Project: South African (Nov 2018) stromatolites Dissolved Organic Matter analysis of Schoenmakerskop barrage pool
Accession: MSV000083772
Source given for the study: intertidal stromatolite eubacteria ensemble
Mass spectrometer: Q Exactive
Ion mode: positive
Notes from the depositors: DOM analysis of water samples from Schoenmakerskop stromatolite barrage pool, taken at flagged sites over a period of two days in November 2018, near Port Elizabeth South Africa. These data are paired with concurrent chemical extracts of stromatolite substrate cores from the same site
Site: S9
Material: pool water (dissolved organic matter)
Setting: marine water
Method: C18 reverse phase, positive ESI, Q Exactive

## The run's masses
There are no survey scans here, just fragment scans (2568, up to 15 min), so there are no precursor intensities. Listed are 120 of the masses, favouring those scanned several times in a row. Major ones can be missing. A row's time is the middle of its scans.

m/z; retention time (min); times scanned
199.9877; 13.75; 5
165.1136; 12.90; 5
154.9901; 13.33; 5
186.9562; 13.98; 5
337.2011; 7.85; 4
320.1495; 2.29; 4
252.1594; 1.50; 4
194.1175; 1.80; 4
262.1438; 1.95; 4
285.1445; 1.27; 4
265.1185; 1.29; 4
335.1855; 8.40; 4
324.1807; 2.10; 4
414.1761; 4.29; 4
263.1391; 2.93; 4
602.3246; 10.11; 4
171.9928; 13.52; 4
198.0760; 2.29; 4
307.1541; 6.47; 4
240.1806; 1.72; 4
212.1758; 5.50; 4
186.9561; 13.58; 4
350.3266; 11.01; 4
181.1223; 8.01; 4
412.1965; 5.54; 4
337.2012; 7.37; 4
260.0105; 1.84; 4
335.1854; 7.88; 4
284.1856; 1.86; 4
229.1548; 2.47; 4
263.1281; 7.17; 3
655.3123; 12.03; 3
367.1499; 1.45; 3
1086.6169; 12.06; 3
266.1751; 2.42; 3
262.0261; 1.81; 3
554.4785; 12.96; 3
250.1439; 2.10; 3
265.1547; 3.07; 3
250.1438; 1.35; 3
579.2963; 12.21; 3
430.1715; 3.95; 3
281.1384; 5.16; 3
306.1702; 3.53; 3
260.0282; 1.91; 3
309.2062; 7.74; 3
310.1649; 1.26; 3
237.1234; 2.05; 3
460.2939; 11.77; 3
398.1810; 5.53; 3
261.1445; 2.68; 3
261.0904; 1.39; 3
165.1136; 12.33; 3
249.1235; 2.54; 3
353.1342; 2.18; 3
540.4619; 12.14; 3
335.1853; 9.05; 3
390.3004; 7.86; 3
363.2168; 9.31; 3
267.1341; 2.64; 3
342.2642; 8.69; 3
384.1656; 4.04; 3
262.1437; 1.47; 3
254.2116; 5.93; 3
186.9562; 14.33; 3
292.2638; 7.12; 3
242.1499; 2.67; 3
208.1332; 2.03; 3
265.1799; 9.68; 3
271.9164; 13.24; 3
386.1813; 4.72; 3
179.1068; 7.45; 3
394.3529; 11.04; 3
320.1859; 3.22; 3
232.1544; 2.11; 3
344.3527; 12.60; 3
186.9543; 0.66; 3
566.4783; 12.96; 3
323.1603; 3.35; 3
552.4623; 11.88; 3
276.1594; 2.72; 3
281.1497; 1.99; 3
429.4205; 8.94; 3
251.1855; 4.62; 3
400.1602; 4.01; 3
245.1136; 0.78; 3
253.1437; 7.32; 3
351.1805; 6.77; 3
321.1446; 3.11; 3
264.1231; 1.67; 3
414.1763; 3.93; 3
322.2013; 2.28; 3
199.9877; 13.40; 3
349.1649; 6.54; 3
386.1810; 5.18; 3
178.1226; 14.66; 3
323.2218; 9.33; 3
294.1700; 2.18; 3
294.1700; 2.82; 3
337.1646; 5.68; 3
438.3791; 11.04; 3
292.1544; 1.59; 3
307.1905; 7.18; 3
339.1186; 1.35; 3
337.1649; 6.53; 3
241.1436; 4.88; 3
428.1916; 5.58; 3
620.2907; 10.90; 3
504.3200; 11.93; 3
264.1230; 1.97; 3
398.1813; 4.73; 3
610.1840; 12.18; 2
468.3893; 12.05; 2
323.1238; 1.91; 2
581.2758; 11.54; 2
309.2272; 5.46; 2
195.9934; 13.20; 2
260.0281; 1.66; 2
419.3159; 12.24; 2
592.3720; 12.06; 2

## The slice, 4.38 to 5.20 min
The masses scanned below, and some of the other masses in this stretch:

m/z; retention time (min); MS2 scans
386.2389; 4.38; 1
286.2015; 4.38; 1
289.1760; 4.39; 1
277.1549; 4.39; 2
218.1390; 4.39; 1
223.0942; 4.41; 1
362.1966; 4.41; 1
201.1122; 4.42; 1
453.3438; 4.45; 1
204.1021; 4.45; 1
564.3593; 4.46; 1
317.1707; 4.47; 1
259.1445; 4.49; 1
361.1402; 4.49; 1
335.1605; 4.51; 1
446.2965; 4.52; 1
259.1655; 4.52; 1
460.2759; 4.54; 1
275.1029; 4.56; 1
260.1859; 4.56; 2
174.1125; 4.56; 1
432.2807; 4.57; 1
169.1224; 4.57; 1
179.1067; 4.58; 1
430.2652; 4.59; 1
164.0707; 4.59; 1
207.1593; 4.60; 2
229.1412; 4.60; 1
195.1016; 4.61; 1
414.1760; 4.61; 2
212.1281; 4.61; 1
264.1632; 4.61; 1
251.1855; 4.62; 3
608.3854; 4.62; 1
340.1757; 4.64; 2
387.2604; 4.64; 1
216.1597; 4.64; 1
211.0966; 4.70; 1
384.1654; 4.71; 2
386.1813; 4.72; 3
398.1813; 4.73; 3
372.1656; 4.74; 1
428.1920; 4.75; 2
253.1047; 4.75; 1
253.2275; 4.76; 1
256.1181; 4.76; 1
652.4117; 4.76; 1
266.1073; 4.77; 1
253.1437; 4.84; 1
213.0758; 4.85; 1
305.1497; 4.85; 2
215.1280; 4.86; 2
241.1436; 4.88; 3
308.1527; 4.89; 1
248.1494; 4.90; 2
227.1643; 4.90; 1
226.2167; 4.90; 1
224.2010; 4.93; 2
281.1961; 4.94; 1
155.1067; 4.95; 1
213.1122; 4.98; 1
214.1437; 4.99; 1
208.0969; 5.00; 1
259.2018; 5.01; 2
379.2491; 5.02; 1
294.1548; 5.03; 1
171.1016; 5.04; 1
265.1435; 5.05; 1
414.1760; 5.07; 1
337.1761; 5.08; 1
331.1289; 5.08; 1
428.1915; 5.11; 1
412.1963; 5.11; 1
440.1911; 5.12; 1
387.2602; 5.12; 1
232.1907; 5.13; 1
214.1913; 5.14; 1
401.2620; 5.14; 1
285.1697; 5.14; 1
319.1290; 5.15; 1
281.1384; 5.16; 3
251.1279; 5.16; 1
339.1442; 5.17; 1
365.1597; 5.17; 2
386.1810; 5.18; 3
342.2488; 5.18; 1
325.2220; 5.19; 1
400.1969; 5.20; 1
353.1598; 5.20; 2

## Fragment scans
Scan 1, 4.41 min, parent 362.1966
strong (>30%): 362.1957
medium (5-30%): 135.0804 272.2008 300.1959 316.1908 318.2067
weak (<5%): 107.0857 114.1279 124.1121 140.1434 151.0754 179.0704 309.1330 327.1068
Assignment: Ion C20H28NO5+, likely [M+H]+ of C20H27NO5; structure open.
Annotated peaks: 107.0857 C8H11+; 114.1279 C7H16N+; 124.1121 C8H14N+; 135.0804 C9H11O+; 140.1434 C9H18N+; 151.0754 C9H11O2+; 179.0704 C10H11O3+; 272.2008 C18H26NO+ (C2H2O4 lost); 300.1959 C19H26NO2+ (CH2O3 lost); 316.1908 C19H26NO3+ (CH2O2 lost); 318.2067 C19H28NO3+ (CO2 lost); 362.1957 C20H28NO5+ precursor

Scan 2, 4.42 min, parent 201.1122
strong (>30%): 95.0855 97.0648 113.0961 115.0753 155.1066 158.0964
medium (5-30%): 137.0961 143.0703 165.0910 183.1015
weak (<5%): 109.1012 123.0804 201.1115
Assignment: Composition C10H17O4+; not identified further. May be an in-source fragment.
Annotated peaks: 95.0855 C7H11+; 97.0648 C6H9O+; 109.1012 C8H13+ (C2H4O4 lost); 113.0961 C7H13O+ (C3H4O3 lost); 115.0753 C6H11O2+ (C4H6O2 lost); 123.0804 C8H11O+ (C2H6O3 lost); 137.0961 C9H13O+ (CH2O2 + H2O lost); 143.0703 C7H11O3+ (C3H6O lost); 155.1066 C9H15O2+ (CH2O2 lost); 165.0910 C10H13O2+ (2 H2O lost); 183.1015 C10H15O3+ (H2O lost); 201.1115 C10H17O4+ precursor

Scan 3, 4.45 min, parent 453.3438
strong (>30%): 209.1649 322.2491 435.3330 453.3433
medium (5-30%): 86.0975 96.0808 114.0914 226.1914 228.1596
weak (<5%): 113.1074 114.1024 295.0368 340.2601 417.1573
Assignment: Composition C24H45N4O4+; not identified further. Class: Lactams.
Annotated peaks: 96.0808 C6H10N+; 113.1074 C6H13N2+; 114.0914 C6H12NO+; 114.1024 C5H12N3+; 209.1649 C12H21N2O+; 226.1914 C12H24N3O+; 228.1596 C12H22NO3+; 322.2491 C18H32N3O2+; 340.2601 C18H34N3O3+; 435.3330 C24H43N4O3+ (H2O lost); 453.3433 C24H45N4O4+ precursor

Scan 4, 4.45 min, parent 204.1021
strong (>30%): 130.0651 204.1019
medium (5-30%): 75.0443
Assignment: Composition C12H14NO2+; not identified further.
Annotated peaks: 75.0443 C3H7O2+; 130.0651 C9H8N+ (C3H6O2 lost); 204.1019 C12H14NO2+ precursor

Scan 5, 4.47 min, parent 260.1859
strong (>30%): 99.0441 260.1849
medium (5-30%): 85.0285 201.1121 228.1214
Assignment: Composition C13H26NO4+; not identified further.
Annotated peaks: 85.0285 C4H5O2+; 99.0441 C5H7O2+; 201.1121 C10H17O4+ (C3H9N lost); 260.1849 C13H26NO4+ precursor

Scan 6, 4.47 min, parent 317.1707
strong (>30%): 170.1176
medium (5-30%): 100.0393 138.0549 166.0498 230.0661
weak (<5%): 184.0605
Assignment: Ion C14H25N2O6+, likely [M+H]+ of C14H24N2O6; structure open. Class: Carboxylic acids and derivatives.
Annotated peaks: 100.0393 C4H6NO2+; 138.0549 C7H8NO2+; 166.0498 C8H8NO3+; 170.1176 C9H16NO2+; 184.0605 C8H10NO4+; 230.0661 C9H12NO6+ (C5H13N lost)

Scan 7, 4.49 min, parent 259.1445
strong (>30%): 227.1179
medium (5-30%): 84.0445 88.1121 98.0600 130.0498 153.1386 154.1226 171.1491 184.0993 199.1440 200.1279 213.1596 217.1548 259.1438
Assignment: Ion C15H19N2O2+, likely [M+H]+ of C15H18N2O2; structure open. A better scan would help confirm this.
Annotated peaks: 84.0445 C4H6NO+; 88.1121 C5H14N+; 98.0600 C5H8NO+; 154.1226 C9H16NO+; 227.1179 C14H15N2O+ (CH4O lost); 259.1438 C15H19N2O2+ precursor

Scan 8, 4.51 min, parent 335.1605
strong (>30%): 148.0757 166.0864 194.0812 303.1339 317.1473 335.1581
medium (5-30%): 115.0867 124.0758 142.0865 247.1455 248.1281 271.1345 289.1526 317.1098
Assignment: Best ion formula, uncertain: C17H23N2O5+.
Annotated peaks: 115.0867 C5H11N2O+; 124.0758 C7H10NO+; 142.0865 C7H12NO2+; 148.0757 C9H10NO+; 166.0864 C9H12NO2+; 194.0812 C10H12NO3+; 248.1281 C14H18NO3+ (C3H5NO2 lost); 303.1339 C16H19N2O4+ (CH4O lost); 335.1581 C17H23N2O5+ precursor

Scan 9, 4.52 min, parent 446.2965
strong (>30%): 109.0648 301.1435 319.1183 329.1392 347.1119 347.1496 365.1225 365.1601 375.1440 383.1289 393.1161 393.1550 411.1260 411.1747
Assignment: Ion C19H44NO10+, likely [M+NH4]+ of C19H40O10; structure open. Much of the strong signal is not assigned to this ion.

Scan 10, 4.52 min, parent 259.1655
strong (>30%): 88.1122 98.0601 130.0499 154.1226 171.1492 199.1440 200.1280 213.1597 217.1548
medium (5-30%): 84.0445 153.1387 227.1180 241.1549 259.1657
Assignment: Ion C12H23N2O4+, likely [M+H]+ of C12H22N2O4; structure open. Class: Carboxylic acids and derivatives.
Structure candidates for C12H22N2O4 [M+H]+, most likely first: 0.09 CCCCCNC(=O)CCC(NC(C)=O)C(=O)O (in silico); 0.04 CC(=O)NC(CCC(=O)NCCC(C)C)C(=O)O (in silico); 0.87 none of these
Annotated peaks: 84.0445 C4H6NO+; 88.1122 C5H14N+; 98.0601 C5H8NO+; 130.0499 C5H8NO3+; 153.1387 C9H17N2+; 154.1226 C9H16NO+; 171.1492 C9H19N2O+ (C3H4O3 lost); 199.1440 C10H19N2O2+ (C2H4O2 lost); 200.1280 C10H18NO3+ (C2H5NO lost); 213.1597 C11H21N2O2+ (CH2O2 lost); 217.1548 C10H21N2O3+ (C2H2O lost); 241.1549 C12H21N2O3+ (H2O lost); 259.1657 C12H23N2O4+ precursor

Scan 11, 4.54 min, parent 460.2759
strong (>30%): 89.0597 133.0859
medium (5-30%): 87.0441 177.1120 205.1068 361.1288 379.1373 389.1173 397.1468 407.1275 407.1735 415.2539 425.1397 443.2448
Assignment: Ion C19H42NO11+, likely [M+NH4]+ of C19H38O11; structure open.
Structure candidates for C19H38O11 [M+NH4]+, most likely first: 0.11 O=C(O)CCOCCOCCOCCOCCOCCOCCOCCOCCO; 0.10 O=COCCOCCOCCOCCOCCOCCOCCOCCOCCO (in silico); 0.79 none of these
Annotated peaks: 87.0441 C4H7O2+; 89.0597 C4H9O2+; 133.0859 C6H13O3+; 177.1120 C8H17O4+; 205.1068 C9H17O5+; 415.2539 C18H39O10+ (CH3NO lost)

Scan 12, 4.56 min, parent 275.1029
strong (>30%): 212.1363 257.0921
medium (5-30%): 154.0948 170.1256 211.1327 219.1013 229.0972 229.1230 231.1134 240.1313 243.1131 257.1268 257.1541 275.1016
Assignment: Composition C14H15N2O4+; not identified further.
Annotated peaks: 219.1013 C13H15O3+ (CN2O lost); 229.0972 C13H13N2O2+ (CH2O2 lost); 231.1134 C13H15N2O2+ (CO2 lost); 257.0921 C14H13N2O3+ (H2O lost); 275.1016 C14H15N2O4+ precursor

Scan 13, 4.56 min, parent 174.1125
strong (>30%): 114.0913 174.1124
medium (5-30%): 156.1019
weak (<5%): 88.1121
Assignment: Ion C8H16NO3+, likely [M+H]+ of C8H15NO3; structure open.
Structure candidates for C8H15NO3 [M+H]+, most likely first: 0.12 3-(3-methylbutylamino)-3-oxopropanoic acid, CC(C)CCNC(=O)CC(=O)O; 0.05 3-oxo-3-(pentylamino)propanoic acid, CCCCCNC(=O)CC(=O)O; 0.83 none of these
Annotated peaks: 88.1121 C5H14N+ (C3H2O3 lost); 114.0913 C6H12NO+ (C2H4O2 lost); 156.1019 C8H14NO2+ (H2O lost); 174.1124 C8H16NO3+ precursor

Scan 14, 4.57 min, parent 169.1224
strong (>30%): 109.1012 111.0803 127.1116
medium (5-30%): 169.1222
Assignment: Composition C10H17O2+; not identified further.
Annotated peaks: 109.1012 C8H13+ (C2H4O2 lost); 111.0803 C7H11O+ (C3H6O lost); 127.1116 C8H15O+ (C2H2O lost); 169.1222 C10H17O2+ precursor

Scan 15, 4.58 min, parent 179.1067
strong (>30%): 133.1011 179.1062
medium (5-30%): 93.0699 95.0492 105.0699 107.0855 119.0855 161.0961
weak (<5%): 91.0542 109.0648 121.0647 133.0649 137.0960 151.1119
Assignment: Composition C11H15O2+; not identified further.
Annotated peaks: 91.0542 C7H7+ (C4H8O2 lost); 93.0699 C7H9+ (C4H6O2 lost); 95.0492 C6H7O+ (C5H8O lost); 105.0699 C8H9+ (C3H6O2 lost); 107.0855 C8H11+ (C3H4O2 lost); 109.0648 C7H9O+ (C4H6O lost); 119.0855 C9H11+ (C2H4O2 lost); 121.0647 C8H9O+ (C3H6O lost); 133.0649 C9H9O+ (C2H6O lost); 133.1011 C10H13+ (CH2O2 lost); 137.0960 C9H13O+ (C2H2O lost); 151.1119 C10H15O+ (CO lost); 161.0961 C11H13O+ (H2O lost); 179.1062 C11H15O2+ precursor

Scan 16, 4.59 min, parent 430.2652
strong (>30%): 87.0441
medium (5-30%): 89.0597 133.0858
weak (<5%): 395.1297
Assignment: Ion C18H40NO10+, likely [M+NH4]+ of C18H36O10; structure open.
Structure candidates for C18H36O10 [M+NH4]+, most likely first: 0.09 CC(=O)OCCOCCOCCOCCOCCOCCOCCOCCO (in silico); 0.03 COC(=O)CCOCCOCCOCCOCCOCCOCCOCCO; 0.88 none of these
Annotated peaks: 87.0441 C4H7O2+; 89.0597 C4H9O2+; 133.0858 C6H13O3+

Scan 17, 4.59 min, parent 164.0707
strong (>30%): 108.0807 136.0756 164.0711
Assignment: Composition C9H10NO2+; not identified further.
Annotated peaks: 108.0807 C7H10N+ (C2O2 lost); 136.0756 C8H10NO+ (CO lost); 164.0711 C9H10NO2+ precursor

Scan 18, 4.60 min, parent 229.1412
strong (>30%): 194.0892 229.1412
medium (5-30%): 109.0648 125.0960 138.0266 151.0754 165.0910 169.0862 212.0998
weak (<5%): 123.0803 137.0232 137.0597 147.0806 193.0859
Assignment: Composition C10H22NaO4+; not identified further. This ion alone may not settle the call.

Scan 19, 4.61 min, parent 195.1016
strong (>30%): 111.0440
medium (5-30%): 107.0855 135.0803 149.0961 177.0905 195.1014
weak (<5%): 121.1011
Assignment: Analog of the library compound (C=CCc1cc(OC)c(O)cc1C); mass difference +15.9949, +O. Likely C11H14O3, observed as [M+H]+. Treat the relationship as a lead only.
Annotated peaks: 107.0855 C8H11+ (C3H4O3 lost); 111.0440 C6H7O2+ (C5H8O lost); 121.1011 C9H13+ (C2H2O3 lost); 135.0803 C9H11O+ (C2H4O2 lost); 149.0961 C10H13O+ (CH2O2 lost); 177.0905 C11H13O2+ (H2O lost); 195.1014 C11H15O3+ precursor

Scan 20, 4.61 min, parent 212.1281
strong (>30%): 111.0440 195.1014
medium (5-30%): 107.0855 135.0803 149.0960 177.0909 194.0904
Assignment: Ion C11H18NO3+, likely [M+NH4]+ of C11H14O3; structure open.
Annotated peaks: 107.0855 C8H11+; 111.0440 C6H7O2+; 135.0803 C9H11O+ (C2H7NO2 lost); 149.0960 C10H13O+ (CH5NO2 lost); 177.0909 C11H13O2+ (H2O + NH3 lost); 195.1014 C11H15O3+ (NH3 lost)

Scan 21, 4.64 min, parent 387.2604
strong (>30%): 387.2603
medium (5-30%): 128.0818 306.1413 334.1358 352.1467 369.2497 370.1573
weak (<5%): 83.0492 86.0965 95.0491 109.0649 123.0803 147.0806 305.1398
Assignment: Losses from the precursor: H2O to 369.2497. By mass alone: 128.0818 C5H10N3O+, 123.0803 C8H11O+, 109.0649 C7H9O+, 95.0491 C6H7O+, 86.0965 C5H12N+, 83.0492 C5H7O+. Commonly read as 86.0965 (leucine or isoleucine immonium), though other structures fit.

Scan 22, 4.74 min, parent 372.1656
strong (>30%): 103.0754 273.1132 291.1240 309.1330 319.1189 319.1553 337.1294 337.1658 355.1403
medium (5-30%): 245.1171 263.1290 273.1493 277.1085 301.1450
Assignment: Ion C17H26NO8+, likely [M+NH4]+ of C17H22O8; structure open.

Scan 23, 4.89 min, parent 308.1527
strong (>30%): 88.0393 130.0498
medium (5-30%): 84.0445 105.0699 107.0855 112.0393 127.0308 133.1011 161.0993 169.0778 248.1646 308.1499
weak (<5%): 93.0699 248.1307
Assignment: Tentative formulas, best first: C13H26NO5S+, score 0.69. Top candidate: [M+H]+ of C13H25NO5S. If C13H26NO5S+: fragments: 248.1307 C11H22NO3S+, 161.0993 C8H17OS+, 133.1011 C10H13+, 130.0498 C5H8NO3+, 112.0393 C5H6NO2+, 107.0855 C8H11+, 105.0699 C8H9+, 93.0699 C7H9+, 88.0393 C3H6NO2+, 84.0445 C4H6NO+.

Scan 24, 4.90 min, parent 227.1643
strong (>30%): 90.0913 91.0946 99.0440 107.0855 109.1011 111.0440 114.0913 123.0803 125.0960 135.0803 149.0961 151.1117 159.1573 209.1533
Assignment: Ion C13H23O3+, likely [M+H]+ of C13H22O3; structure open.
Structure candidates for C13H22O3 [M+H]+, most likely first: 0.17 9-Epiblumenol B, CC1=CC(=O)CC(C)(C)C1(O)CCC(C)O; 0.83 none of these
Annotated peaks: 99.0440 C5H7O2+; 107.0855 C8H11+; 109.1011 C8H13+; 111.0440 C6H7O2+; 123.0803 C8H11O+; 125.0960 C8H13O+; 149.0961 C10H13O+; 151.1117 C10H15O+ (C3H8O2 lost); 209.1533 C13H21O2+ (H2O lost)

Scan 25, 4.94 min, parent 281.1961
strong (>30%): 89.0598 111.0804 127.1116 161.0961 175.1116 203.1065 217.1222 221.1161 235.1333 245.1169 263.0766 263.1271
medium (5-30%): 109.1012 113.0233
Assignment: Composition C13H29O6+; not identified further. A better scan would help confirm this.

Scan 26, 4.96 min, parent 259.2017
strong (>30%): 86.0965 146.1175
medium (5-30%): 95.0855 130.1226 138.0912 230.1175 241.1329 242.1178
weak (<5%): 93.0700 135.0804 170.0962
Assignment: Ion C13H27N2O3+, likely [M+H]+ of C13H26N2O3; structure open. Class: Carboxylic acids and derivatives. A better scan would help confirm this.
Structure candidates for C13H26N2O3 [M+H]+, most likely first: 0.20 Leu-leu-ome, COC(=O)C(CC(C)C)NC(=O)C(N)CC(C)C; 0.80 none of these
Annotated peaks: 86.0965 C5H12N+; 93.0700 C7H9+; 95.0855 C7H11+; 130.1226 C7H16NO+; 135.0804 C9H11O+; 138.0912 C8H12NO+; 146.1175 C7H16NO2+

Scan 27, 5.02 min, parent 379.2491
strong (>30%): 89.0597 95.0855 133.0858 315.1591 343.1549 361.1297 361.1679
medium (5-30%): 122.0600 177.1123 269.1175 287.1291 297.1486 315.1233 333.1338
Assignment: Best ion formula, uncertain: C22H35O5+.

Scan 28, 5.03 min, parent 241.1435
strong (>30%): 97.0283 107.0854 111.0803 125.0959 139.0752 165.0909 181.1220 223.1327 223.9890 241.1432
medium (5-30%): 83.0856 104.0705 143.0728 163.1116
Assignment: Ion C13H21O4+, likely [M+H]+ of C13H20O4; structure open.
Annotated peaks: 83.0856 C6H11+; 97.0283 C5H5O2+; 107.0854 C8H11+; 111.0803 C7H11O+; 125.0959 C8H13O+; 139.0752 C8H11O2+; 163.1116 C11H15O+ (C2H6O3 lost); 165.0909 C10H13O2+ (C3H8O2 lost); 181.1220 C11H17O2+ (C2H4O2 lost); 223.1327 C13H19O3+ (H2O lost); 241.1432 C13H21O4+ precursor

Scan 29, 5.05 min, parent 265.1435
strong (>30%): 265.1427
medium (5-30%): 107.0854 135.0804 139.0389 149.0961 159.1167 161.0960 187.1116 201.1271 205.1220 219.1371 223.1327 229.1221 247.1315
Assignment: Composition C15H21O4+; not identified further.
Annotated peaks: 107.0854 C8H11+; 135.0804 C9H11O+; 139.0389 C7H7O3+; 149.0961 C10H13O+; 159.1167 C12H15+; 161.0960 C11H13O+; 187.1116 C13H15O+ (C2H6O3 lost); 201.1271 C14H17O+ (CH2O2 + H2O lost); 205.1220 C13H17O2+ (C2H4O2 lost); 219.1371 C14H19O2+ (CH2O2 lost); 223.1327 C13H19O3+ (C2H2O lost); 229.1221 C15H17O2+ (2 H2O lost); 265.1427 C15H21O4+ precursor

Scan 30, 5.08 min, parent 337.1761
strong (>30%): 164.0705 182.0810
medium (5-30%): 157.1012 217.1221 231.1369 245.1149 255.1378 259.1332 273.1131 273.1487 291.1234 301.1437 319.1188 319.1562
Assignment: Likely calcium adduct ion: CaC11H29N4O5+.

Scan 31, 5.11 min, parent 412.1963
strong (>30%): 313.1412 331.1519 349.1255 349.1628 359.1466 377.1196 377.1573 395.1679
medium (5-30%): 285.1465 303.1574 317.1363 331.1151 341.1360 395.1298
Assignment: Composition C20H30NO8+; not identified further. A better scan would help confirm this.

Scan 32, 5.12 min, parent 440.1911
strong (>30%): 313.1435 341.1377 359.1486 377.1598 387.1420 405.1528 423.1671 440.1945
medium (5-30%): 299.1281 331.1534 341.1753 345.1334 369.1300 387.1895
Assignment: Losses from the precursor: H2O + NH3 to 405.1528.

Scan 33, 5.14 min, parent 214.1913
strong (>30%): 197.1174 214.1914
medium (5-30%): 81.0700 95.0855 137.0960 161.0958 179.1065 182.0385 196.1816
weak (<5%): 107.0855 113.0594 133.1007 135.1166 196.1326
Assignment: Composition C11H24N3O+; not identified further. A better scan would help confirm this.

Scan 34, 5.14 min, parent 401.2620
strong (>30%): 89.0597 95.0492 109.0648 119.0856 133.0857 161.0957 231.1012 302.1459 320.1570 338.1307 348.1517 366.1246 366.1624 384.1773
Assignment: By mass alone: 133.0857 C6H13O3+, 119.0856 C9H11+, 109.0648 C7H9O+, 95.0492 C6H7O+, 89.0597 C4H9O2+. Commonly read as 133.0857 (polyethylene glycol unit), 89.0597 (polyethylene glycol unit), though other structures fit.

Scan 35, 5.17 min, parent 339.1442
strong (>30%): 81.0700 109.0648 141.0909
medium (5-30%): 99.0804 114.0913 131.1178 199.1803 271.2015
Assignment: Ion C17H23O7+, likely [M+H]+ of C17H22O7; structure open.
Annotated peaks: 81.0700 C6H9+; 99.0804 C6H11O+; 109.0648 C7H9O+; 141.0909 C8H13O2+

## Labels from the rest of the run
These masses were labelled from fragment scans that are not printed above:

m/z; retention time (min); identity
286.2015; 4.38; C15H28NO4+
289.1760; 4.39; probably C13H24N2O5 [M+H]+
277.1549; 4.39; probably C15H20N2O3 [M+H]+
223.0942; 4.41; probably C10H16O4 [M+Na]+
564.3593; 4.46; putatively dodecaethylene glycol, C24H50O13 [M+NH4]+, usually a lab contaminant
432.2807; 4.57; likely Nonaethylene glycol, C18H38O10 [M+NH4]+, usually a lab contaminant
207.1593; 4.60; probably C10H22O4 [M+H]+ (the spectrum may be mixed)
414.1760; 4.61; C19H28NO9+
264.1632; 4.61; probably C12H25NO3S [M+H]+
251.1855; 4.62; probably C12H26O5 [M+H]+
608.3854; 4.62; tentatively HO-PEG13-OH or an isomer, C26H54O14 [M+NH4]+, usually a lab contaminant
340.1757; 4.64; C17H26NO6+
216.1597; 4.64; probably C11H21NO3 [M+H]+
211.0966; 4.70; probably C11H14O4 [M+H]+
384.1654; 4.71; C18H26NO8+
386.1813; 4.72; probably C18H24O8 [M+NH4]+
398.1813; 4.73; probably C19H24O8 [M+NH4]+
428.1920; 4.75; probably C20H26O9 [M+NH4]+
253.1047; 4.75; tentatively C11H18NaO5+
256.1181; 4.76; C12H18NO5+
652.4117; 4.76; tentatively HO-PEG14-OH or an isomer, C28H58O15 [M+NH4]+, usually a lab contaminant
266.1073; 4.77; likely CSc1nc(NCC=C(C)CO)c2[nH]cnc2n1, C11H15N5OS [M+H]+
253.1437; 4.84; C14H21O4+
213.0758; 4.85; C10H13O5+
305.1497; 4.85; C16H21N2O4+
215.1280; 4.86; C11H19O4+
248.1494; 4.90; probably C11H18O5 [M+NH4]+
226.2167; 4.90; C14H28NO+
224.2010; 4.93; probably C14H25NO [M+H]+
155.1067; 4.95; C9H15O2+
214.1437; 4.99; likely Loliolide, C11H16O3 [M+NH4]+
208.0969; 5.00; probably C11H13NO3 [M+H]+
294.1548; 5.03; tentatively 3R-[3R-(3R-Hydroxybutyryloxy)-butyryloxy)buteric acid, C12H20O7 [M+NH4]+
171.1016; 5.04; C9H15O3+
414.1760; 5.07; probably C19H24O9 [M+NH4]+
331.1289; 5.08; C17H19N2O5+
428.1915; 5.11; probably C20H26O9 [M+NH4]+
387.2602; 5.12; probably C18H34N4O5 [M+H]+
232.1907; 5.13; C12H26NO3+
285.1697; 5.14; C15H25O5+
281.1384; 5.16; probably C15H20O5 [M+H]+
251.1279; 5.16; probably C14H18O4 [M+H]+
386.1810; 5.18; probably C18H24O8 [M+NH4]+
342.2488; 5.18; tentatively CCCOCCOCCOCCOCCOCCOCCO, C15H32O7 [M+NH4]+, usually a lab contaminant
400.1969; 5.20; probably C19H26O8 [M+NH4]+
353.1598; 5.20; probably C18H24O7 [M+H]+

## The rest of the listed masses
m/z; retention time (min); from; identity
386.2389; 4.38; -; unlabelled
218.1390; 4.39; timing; probably [M+NH4]+ of the molecule that gives 223.0942 (C10H16O4)
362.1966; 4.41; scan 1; probably C20H27NO5 [M+H]+
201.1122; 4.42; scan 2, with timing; probably [M+H]+ of the molecule that gives 223.0942 (C10H16O4)
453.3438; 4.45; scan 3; C24H45N4O4+
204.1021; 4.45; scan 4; C12H14NO2+
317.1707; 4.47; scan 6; probably C14H24N2O6 [M+H]+
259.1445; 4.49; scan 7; probably C15H18N2O2 [M+H]+
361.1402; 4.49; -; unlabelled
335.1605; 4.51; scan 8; tentatively C17H23N2O5+
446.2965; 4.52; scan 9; probably C19H40O10 [M+NH4]+ (the spectrum may be mixed), in a PEG-type series, so probably a contaminant
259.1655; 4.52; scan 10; probably C12H22N2O4 [M+H]+
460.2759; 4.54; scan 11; probably C19H38O11 [M+NH4]+
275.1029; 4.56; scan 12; C14H15N2O4+
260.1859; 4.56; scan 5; C13H26NO4+
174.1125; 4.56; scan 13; probably C8H15NO3 [M+H]+
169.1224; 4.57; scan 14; C10H17O2+
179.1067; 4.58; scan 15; C11H15O2+
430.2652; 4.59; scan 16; probably C18H36O10 [M+NH4]+
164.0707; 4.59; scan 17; C9H10NO2+
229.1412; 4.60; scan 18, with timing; probably [M+Na]+ of the molecule that gives 207.1593 (C10H22O4)
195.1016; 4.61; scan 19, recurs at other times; probably C11H14O3 [M+H]+ (perhaps background, or a peak's tail)
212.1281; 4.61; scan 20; probably C11H14O3 [M+NH4]+
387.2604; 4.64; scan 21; unlabelled
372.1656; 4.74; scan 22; probably C17H22O8 [M+NH4]+
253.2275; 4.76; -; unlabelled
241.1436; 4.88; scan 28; probably C13H20O4 [M+H]+
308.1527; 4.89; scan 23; unlabelled
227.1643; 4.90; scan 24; probably C13H22O3 [M+H]+
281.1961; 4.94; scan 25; probably C13H29O6+
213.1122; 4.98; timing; probably [M+H-H2O]+ of the molecule that gives 248.1494 (C11H18O5)
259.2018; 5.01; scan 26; probably C13H26N2O3 [M+H]+
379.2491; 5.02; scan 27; tentatively C22H35O5+
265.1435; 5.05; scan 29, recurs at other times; C15H21O4+ (perhaps background, or a peak's tail)
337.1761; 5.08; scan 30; probably a calcium adduct ion
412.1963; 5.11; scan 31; probably C20H30NO8+
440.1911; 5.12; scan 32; unlabelled
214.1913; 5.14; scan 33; probably C11H24N3O+
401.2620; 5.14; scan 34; unlabelled
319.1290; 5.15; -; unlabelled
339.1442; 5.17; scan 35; probably C17H22O7 [M+H]+
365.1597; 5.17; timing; probably [M+H-H2O]+ of the molecule that gives 400.1969 (C19H26O8)
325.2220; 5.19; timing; probably [M+H]+ of the molecule that gives 342.2488 (tentatively CCCOCCOCCOCCOCCOCCOCCO), usually a lab contaminant

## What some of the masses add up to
- At 4.41 min, 3 masses probably come from one molecule, C10H16O4: 223.0942 [M+Na]+, 201.1122 [M+H]+ and 218.1390 [M+NH4]+.
- At 4.60 min, 2 masses probably come from one molecule, C10H22O4: 207.1593 [M+H]+ and 229.1412 [M+Na]+.
- At 4.90 min, 2 masses probably come from one molecule, C11H18O5: 248.1494 [M+NH4]+ and 213.1122 [M+H-H2O]+.
- At 5.18 min, 2 masses probably come from one molecule, tentatively CCCOCCOCCOCCOCCOCCOCCO (C15H32O7), usually a lab contaminant: 342.2488 [M+NH4]+ and 325.2220 [M+H]+.
- At 5.20 min, 2 masses probably come from one molecule, C19H26O8: 400.1969 [M+NH4]+ and 365.1597 [M+H-H2O]+.